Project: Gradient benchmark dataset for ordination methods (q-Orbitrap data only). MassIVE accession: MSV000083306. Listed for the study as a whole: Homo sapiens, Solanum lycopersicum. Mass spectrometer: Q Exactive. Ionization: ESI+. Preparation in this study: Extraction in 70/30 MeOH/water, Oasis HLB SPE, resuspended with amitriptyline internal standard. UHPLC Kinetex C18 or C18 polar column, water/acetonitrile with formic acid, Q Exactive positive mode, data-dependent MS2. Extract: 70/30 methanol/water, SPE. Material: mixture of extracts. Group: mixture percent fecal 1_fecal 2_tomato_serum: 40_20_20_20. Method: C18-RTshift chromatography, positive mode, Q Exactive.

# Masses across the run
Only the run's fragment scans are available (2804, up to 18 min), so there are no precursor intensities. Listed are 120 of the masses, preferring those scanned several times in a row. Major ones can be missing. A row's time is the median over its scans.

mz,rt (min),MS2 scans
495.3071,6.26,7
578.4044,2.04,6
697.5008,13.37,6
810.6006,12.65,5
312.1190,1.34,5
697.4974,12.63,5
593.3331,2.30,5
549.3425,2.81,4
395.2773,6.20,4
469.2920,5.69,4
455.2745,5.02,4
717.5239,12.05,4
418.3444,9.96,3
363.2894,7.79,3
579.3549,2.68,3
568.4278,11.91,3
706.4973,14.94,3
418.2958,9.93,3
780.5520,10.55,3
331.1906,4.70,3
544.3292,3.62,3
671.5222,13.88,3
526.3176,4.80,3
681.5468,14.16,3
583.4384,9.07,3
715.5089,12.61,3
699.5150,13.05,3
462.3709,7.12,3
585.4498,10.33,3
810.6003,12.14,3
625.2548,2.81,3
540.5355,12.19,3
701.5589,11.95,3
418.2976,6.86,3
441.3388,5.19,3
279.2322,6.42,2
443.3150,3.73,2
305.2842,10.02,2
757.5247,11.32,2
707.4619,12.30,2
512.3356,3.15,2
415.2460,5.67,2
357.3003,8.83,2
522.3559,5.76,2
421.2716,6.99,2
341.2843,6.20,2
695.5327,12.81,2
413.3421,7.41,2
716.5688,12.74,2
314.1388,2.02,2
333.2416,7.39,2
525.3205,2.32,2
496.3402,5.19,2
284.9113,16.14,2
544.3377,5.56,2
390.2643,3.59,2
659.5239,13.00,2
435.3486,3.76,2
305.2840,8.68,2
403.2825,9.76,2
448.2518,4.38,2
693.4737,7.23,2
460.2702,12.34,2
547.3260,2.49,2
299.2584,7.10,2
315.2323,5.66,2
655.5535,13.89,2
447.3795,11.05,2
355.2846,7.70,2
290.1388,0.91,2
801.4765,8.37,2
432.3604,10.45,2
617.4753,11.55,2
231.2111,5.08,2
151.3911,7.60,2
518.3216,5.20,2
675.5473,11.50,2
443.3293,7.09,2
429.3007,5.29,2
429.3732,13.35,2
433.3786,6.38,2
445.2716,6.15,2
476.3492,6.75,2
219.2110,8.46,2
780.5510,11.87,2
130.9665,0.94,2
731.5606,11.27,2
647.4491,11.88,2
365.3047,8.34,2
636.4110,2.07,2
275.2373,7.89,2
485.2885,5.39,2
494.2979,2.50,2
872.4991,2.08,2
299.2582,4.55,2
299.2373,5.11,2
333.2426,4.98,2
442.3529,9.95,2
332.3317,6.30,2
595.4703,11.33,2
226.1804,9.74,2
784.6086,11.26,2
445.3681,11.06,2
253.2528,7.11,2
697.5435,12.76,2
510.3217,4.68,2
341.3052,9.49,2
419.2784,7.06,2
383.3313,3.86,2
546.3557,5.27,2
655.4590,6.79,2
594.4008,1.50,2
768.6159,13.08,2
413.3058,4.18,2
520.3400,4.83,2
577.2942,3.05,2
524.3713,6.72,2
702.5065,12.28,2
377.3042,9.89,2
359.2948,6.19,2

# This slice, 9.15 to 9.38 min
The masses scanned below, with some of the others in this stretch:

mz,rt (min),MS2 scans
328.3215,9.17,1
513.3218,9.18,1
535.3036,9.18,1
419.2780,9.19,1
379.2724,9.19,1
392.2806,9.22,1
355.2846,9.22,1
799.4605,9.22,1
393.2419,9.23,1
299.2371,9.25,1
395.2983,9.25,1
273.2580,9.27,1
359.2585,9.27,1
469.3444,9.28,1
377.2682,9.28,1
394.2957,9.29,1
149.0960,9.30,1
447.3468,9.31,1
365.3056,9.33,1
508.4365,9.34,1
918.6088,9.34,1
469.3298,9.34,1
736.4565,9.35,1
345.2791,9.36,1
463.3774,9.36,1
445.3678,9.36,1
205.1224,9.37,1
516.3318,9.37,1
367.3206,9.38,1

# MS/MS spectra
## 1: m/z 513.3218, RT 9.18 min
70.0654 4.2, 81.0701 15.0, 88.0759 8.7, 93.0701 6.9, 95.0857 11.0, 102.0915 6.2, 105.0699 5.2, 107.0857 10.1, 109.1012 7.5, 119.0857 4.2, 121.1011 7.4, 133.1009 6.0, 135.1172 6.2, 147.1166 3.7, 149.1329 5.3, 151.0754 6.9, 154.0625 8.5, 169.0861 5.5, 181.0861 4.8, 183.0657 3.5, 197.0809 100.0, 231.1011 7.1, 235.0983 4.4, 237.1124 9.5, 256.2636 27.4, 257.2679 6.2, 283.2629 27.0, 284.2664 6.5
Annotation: Tentative composition C31H45O6+. Another ion of the same compound would help confirm this. Estimated probability 0.71.

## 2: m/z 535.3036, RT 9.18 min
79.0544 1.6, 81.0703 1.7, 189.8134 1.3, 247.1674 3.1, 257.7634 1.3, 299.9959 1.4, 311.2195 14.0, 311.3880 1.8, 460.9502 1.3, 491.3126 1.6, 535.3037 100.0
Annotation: Neutral losses: CO2 to 491.3126. Fragments: 491.3126 C30H44NaO4+, 311.2195 C16H32NaO4+, 247.1674 C14H24NaO2+, 81.0703 C6H9+, 79.0544 C6H7+. Tentative composition C31H44NaO6+. Estimated probability 0.66.

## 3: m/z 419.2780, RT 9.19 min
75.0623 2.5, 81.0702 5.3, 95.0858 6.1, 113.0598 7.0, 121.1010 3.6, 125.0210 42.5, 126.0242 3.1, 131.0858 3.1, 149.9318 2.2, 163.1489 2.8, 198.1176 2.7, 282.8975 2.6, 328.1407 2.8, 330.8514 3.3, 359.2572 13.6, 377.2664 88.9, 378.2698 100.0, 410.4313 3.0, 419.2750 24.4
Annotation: Neutral losses: C2H2O to 377.2664, C2H4O2 to 359.2572. By mass alone: 113.0598 C6H9O2+, 95.0858 C7H11+, 81.0702 C6H9+.

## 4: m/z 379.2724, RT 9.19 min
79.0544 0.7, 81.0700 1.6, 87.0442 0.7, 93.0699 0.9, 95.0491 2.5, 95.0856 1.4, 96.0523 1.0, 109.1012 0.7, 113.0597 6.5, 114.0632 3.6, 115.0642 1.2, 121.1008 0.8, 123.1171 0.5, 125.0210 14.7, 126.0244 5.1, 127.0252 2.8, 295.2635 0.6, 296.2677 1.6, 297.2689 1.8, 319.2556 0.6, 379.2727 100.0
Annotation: By mass alone: 113.0597 C6H9O2+, 95.0856 C7H11+, 95.0491 C6H7O+, 93.0699 C7H9+, 81.0700 C6H9+.

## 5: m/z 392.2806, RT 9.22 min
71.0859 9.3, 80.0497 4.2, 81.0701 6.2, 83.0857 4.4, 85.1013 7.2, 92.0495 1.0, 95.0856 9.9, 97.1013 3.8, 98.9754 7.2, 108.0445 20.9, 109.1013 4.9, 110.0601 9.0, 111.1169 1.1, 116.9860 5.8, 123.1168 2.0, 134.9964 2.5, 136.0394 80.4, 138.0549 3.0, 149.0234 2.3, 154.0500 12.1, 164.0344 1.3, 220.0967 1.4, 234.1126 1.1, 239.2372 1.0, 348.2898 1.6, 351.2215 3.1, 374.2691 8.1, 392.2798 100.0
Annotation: Ion formula C23H38NO4+; adduct and structure open. Estimated probability 1.00. Class: Benzene and substituted derivatives.

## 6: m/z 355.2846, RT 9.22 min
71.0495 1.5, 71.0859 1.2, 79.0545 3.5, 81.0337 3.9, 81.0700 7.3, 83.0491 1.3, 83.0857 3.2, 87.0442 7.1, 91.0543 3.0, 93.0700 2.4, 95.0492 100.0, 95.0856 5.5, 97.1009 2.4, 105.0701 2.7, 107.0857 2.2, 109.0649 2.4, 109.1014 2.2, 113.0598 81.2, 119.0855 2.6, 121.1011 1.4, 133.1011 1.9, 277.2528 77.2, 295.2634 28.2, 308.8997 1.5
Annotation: Ion C21H39O4+, likely [M+H]+ of C21H38O4; structure open. Estimated probability 0.94.
Structure candidates for C21H38O4 [M+H]+, most likely first: Persenone B, CCCCCCCCCCCCCC=CC(=O)CC(O)COC(C)=O: 21%; [(2R,3R,4R)-2-methyl-5-oxo-4-tetradecyloxolan-3-yl] acetate, CCCCCCCCCCCCCCC1C(=O)OC(C)C1OC(C)=O: 4%; 7-(2-hydroxytetradecyl)-2,6-dioxabicyclo[3.3.1]nonan-3-one, CCCCCCCCCCCCC(O)CC1CC2CC(CC(=O)O2)O1: 3%; none of these: 72%

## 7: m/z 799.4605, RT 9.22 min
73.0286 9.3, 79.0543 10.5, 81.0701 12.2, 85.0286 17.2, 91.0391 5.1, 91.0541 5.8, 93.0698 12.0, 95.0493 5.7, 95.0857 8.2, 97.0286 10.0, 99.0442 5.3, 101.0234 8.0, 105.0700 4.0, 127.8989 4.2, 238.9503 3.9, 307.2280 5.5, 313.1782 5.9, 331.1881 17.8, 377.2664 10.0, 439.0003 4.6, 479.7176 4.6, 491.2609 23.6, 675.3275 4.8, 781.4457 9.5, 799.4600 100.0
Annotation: By mass alone: 97.0286 C5H5O2+, 93.0698 C7H9+, 85.0286 C4H5O2+, 81.0701 C6H9+, 79.0543 C6H7+.

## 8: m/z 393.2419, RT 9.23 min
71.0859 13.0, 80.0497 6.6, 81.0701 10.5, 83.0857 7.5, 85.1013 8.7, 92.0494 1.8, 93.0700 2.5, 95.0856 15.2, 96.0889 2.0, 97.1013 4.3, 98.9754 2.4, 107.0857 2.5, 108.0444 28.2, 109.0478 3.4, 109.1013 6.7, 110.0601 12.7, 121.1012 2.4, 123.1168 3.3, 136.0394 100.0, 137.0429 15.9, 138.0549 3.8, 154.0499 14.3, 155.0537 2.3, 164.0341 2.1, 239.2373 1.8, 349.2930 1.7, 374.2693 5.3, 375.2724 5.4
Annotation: Comes out with scan 6, and the two masses fit one molecule, C21H38O4, as [M+H]+ there and [M+K]+ here. Going by this scan only: By mass alone: 154.0499 C7H8NO3+, 110.0601 C6H8NO+, 108.0444 C6H6NO+, 95.0856 C7H11+, 71.0859 C5H11+. Tentative formulas, best first: C18H37N2O5S+ 0.12.

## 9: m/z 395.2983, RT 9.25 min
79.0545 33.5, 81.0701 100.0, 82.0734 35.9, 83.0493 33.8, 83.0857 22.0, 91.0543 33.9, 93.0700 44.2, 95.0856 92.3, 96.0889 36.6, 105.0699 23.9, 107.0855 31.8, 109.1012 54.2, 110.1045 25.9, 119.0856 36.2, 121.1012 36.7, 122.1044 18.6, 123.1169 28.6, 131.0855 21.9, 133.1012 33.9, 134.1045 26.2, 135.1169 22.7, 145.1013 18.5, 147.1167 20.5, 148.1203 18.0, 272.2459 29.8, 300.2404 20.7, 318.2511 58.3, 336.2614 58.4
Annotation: Ion C23H40NO4+, likely [M+NH4]+ of C23H36O4; structure open. The selected precursor is its M+1 isotope peak. Estimated probability 0.71.

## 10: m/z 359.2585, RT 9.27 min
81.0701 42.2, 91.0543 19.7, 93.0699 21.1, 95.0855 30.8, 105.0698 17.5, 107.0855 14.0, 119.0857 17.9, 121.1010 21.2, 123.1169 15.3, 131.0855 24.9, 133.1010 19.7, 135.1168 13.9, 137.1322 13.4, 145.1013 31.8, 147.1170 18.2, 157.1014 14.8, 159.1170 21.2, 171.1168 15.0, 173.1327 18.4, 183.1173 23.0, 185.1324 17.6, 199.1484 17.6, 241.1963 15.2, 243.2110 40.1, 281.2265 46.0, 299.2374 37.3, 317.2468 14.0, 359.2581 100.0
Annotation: Fragment formulas: 299.2374 C21H31O+, 281.2265 C21H29+, 243.2110 C18H27+, 81.0701 C6H9+. Ion formula C23H35O3+; adduct and structure open. Estimated probability 1.00.

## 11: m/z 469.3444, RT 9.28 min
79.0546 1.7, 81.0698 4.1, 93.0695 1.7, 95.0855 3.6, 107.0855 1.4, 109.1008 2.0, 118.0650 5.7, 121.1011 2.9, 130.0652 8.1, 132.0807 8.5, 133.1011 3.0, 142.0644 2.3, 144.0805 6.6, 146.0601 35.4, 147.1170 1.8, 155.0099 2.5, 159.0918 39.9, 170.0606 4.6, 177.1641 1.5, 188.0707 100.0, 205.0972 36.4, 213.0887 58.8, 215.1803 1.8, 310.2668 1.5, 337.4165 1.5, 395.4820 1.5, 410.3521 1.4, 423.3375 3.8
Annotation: Fragment formulas: 205.0972 C11H13N2O2+, 188.0707 C11H10NO2+, 159.0918 C10H11N2+, 146.0601 C9H8NO+. Tentatively the lipid FA 18:1 amide of tryptophan (C29H44N2O3, [M+H]+). Estimated probability 0.53.

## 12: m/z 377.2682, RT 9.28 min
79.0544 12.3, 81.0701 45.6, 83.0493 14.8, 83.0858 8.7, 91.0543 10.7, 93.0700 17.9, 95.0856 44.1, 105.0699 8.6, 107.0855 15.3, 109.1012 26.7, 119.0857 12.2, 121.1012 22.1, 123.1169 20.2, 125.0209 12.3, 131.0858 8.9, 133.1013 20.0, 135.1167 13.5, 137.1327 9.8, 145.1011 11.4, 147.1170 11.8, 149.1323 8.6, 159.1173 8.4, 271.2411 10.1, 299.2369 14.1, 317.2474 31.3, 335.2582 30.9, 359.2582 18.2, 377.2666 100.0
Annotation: Fragment formulas: 317.2474 C21H33O2+, 95.0856 C7H11+, 81.0701 C6H9+. Tentative composition C23H37O4+. Estimated probability 0.73.

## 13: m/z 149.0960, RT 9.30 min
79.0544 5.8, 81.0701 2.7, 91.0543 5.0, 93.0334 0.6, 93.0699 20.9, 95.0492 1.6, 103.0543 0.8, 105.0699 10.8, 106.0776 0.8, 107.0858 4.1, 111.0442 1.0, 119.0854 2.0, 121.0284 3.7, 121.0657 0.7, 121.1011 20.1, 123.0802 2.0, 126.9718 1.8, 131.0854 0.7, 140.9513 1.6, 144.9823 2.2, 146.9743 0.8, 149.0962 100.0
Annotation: Fragment formulas: 105.0699 C8H9+, 93.0699 C7H9+, 91.0543 C7H7+, 79.0544 C6H7+. Ion formula C10H13O+; adduct and structure open. Possibly formed in the source. Estimated probability 1.00.

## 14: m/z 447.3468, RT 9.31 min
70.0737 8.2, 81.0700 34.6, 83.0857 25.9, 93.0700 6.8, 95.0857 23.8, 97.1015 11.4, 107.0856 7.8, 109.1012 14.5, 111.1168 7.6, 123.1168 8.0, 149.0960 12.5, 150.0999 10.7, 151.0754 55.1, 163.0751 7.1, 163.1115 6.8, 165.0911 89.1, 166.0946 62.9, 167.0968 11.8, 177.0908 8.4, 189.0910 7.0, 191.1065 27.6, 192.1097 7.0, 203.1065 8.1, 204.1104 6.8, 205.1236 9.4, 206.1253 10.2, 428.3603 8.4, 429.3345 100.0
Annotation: Assigned product ions: 191.1065 C12H15O2+, 165.0911 C10H13O2+, 151.0754 C9H11O2+, 81.0700 C6H9+. Ion C28H47O4+, likely [M+H]+ of C28H46O4; structure open. Estimated probability 0.82. Class: Prenol lipids.
Structure candidates for C28H46O4 [M+H]+, most likely first: 13'-Carboxy-gamma-tocopherol, Cc1c(O)cc2c(c1C)OC(C)(CCCC(C)CCCC(C)CCCC(C)C(=O)O)CC2: 18%; Cc1c(O)cc(C=CC(C)CCCC(C)CCCC(C)CCCC(C)C(=O)O)c(O)c1C: 6%; none of these: 76%

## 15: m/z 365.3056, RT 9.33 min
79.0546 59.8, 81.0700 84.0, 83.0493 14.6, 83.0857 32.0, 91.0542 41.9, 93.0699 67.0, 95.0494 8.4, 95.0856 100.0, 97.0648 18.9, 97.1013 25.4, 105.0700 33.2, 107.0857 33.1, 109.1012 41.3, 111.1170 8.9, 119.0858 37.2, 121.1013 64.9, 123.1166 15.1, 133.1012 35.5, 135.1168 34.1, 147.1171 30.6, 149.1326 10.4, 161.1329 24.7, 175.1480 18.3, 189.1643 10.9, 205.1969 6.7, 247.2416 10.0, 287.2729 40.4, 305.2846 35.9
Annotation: Fragment formulas: 109.1012 C8H13+, 95.0856 C7H11+, 93.0699 C7H9+, 91.0542 C7H7+, 81.0700 C6H9+, 79.0546 C6H7+. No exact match. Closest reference: MG 18:1 ([M+H-H2O]+ 339.2894), shifted by +26.0157 (+C2H2). That gives C23H41O3+. Most simply C2H2 more (two carbons and a double bond), position undetermined. The scaffold is a hypothesis.

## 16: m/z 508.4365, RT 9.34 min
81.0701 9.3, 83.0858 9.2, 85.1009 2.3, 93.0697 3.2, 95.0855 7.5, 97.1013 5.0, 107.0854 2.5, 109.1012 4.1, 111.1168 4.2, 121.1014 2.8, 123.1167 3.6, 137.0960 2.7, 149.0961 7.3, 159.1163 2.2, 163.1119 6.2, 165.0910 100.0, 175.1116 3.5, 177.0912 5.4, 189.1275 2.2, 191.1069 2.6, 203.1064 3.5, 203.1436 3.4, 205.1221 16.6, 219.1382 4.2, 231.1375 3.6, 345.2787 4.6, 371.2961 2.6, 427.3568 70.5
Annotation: Peaks explained: 427.3568 C29H47O2+, 205.1221 C13H17O2+, 165.0910 C10H13O2+. Ion formula C31H58NO4+; adduct and structure open. Estimated probability 1.00. Class: Prenol lipids.

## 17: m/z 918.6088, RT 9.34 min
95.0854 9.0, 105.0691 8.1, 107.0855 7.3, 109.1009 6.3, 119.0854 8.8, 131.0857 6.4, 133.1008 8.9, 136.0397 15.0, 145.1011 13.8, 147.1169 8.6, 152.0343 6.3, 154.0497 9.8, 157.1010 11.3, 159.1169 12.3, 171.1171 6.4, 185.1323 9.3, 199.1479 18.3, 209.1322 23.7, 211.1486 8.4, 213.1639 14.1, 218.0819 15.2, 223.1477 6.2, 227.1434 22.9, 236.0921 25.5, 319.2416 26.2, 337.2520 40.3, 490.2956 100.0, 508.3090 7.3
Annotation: By mass alone: 159.1169 C12H15+, 157.1010 C12H13+, 154.0497 C7H8NO3+, 145.1011 C11H13+, 95.0854 C7H11+.

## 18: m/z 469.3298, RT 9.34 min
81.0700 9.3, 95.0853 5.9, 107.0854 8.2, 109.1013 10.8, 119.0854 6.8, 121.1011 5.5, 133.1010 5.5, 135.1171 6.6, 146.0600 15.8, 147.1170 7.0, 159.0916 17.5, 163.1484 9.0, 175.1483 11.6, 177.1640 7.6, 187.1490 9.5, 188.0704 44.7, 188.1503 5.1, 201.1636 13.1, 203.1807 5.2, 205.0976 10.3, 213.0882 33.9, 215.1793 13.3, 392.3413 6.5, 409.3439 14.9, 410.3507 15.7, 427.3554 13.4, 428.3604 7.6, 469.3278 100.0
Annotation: Elutes with scan 14, and the two masses fit one molecule, C28H46O4, as [M+H]+ there and [M+Na]+ here. So this ion is probably C28H46NaO4+.

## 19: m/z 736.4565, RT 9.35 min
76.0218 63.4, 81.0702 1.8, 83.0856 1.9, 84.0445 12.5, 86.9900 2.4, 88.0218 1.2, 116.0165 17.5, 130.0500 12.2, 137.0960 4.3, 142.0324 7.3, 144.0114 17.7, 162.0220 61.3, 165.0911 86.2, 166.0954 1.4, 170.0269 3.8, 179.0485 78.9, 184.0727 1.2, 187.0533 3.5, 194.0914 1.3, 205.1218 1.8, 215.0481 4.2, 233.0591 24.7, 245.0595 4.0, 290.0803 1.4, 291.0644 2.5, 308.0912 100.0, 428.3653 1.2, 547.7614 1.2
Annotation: Assigned ions: 165.0911 C10H13O2+, 162.0220 C5H8NO3S+, 144.0114 C5H6NO2S+, 76.0218 C2H6NS+. Ion formula C39H66N3O8S+; adduct and structure open. Estimated probability 0.96.

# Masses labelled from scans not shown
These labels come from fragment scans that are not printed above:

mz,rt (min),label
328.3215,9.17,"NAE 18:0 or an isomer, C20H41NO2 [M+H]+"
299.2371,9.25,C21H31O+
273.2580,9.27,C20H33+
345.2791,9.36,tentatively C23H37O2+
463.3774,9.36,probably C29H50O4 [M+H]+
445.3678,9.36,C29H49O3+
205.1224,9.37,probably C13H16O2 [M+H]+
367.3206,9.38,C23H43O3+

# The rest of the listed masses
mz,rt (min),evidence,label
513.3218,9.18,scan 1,tentatively C31H45O6+
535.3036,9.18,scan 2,tentatively C31H44NaO6+
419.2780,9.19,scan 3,not assigned
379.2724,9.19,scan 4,not assigned
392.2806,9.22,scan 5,C23H38NO4+
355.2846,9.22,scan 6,probably C21H38O4 [M+H]+
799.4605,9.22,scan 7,not assigned
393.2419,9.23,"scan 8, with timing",probably [M+K]+ of the molecule that gives 355.2846 (C21H38O4)
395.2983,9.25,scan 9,perhaps an isotope peak of C23H40NO4+
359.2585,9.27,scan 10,C23H35O3+
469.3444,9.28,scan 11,"tentatively FA 18:1 amide of tryptophan, C29H44N2O3 [M+H]+"
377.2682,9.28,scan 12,tentatively C23H37O4+
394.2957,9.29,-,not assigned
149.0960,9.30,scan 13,C10H13O+
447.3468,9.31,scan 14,probably C28H46O4 [M+H]+
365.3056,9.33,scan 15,C23H41O3+
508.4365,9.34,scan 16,C31H58NO4+
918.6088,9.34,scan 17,not assigned
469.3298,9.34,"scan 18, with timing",probably [M+Na]+ of the molecule that gives 447.3468 (C28H46O4)
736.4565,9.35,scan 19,C39H66N3O8S+
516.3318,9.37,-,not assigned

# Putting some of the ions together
- At 9.22 min, 2 masses probably come from one molecule, C21H38O4: 355.2846 [M+H]+ and 393.2419 [M+K]+.
- At 9.31 min, 2 masses probably come from one molecule, C28H46O4: 447.3468 [M+H]+ and 469.3298 [M+Na]+.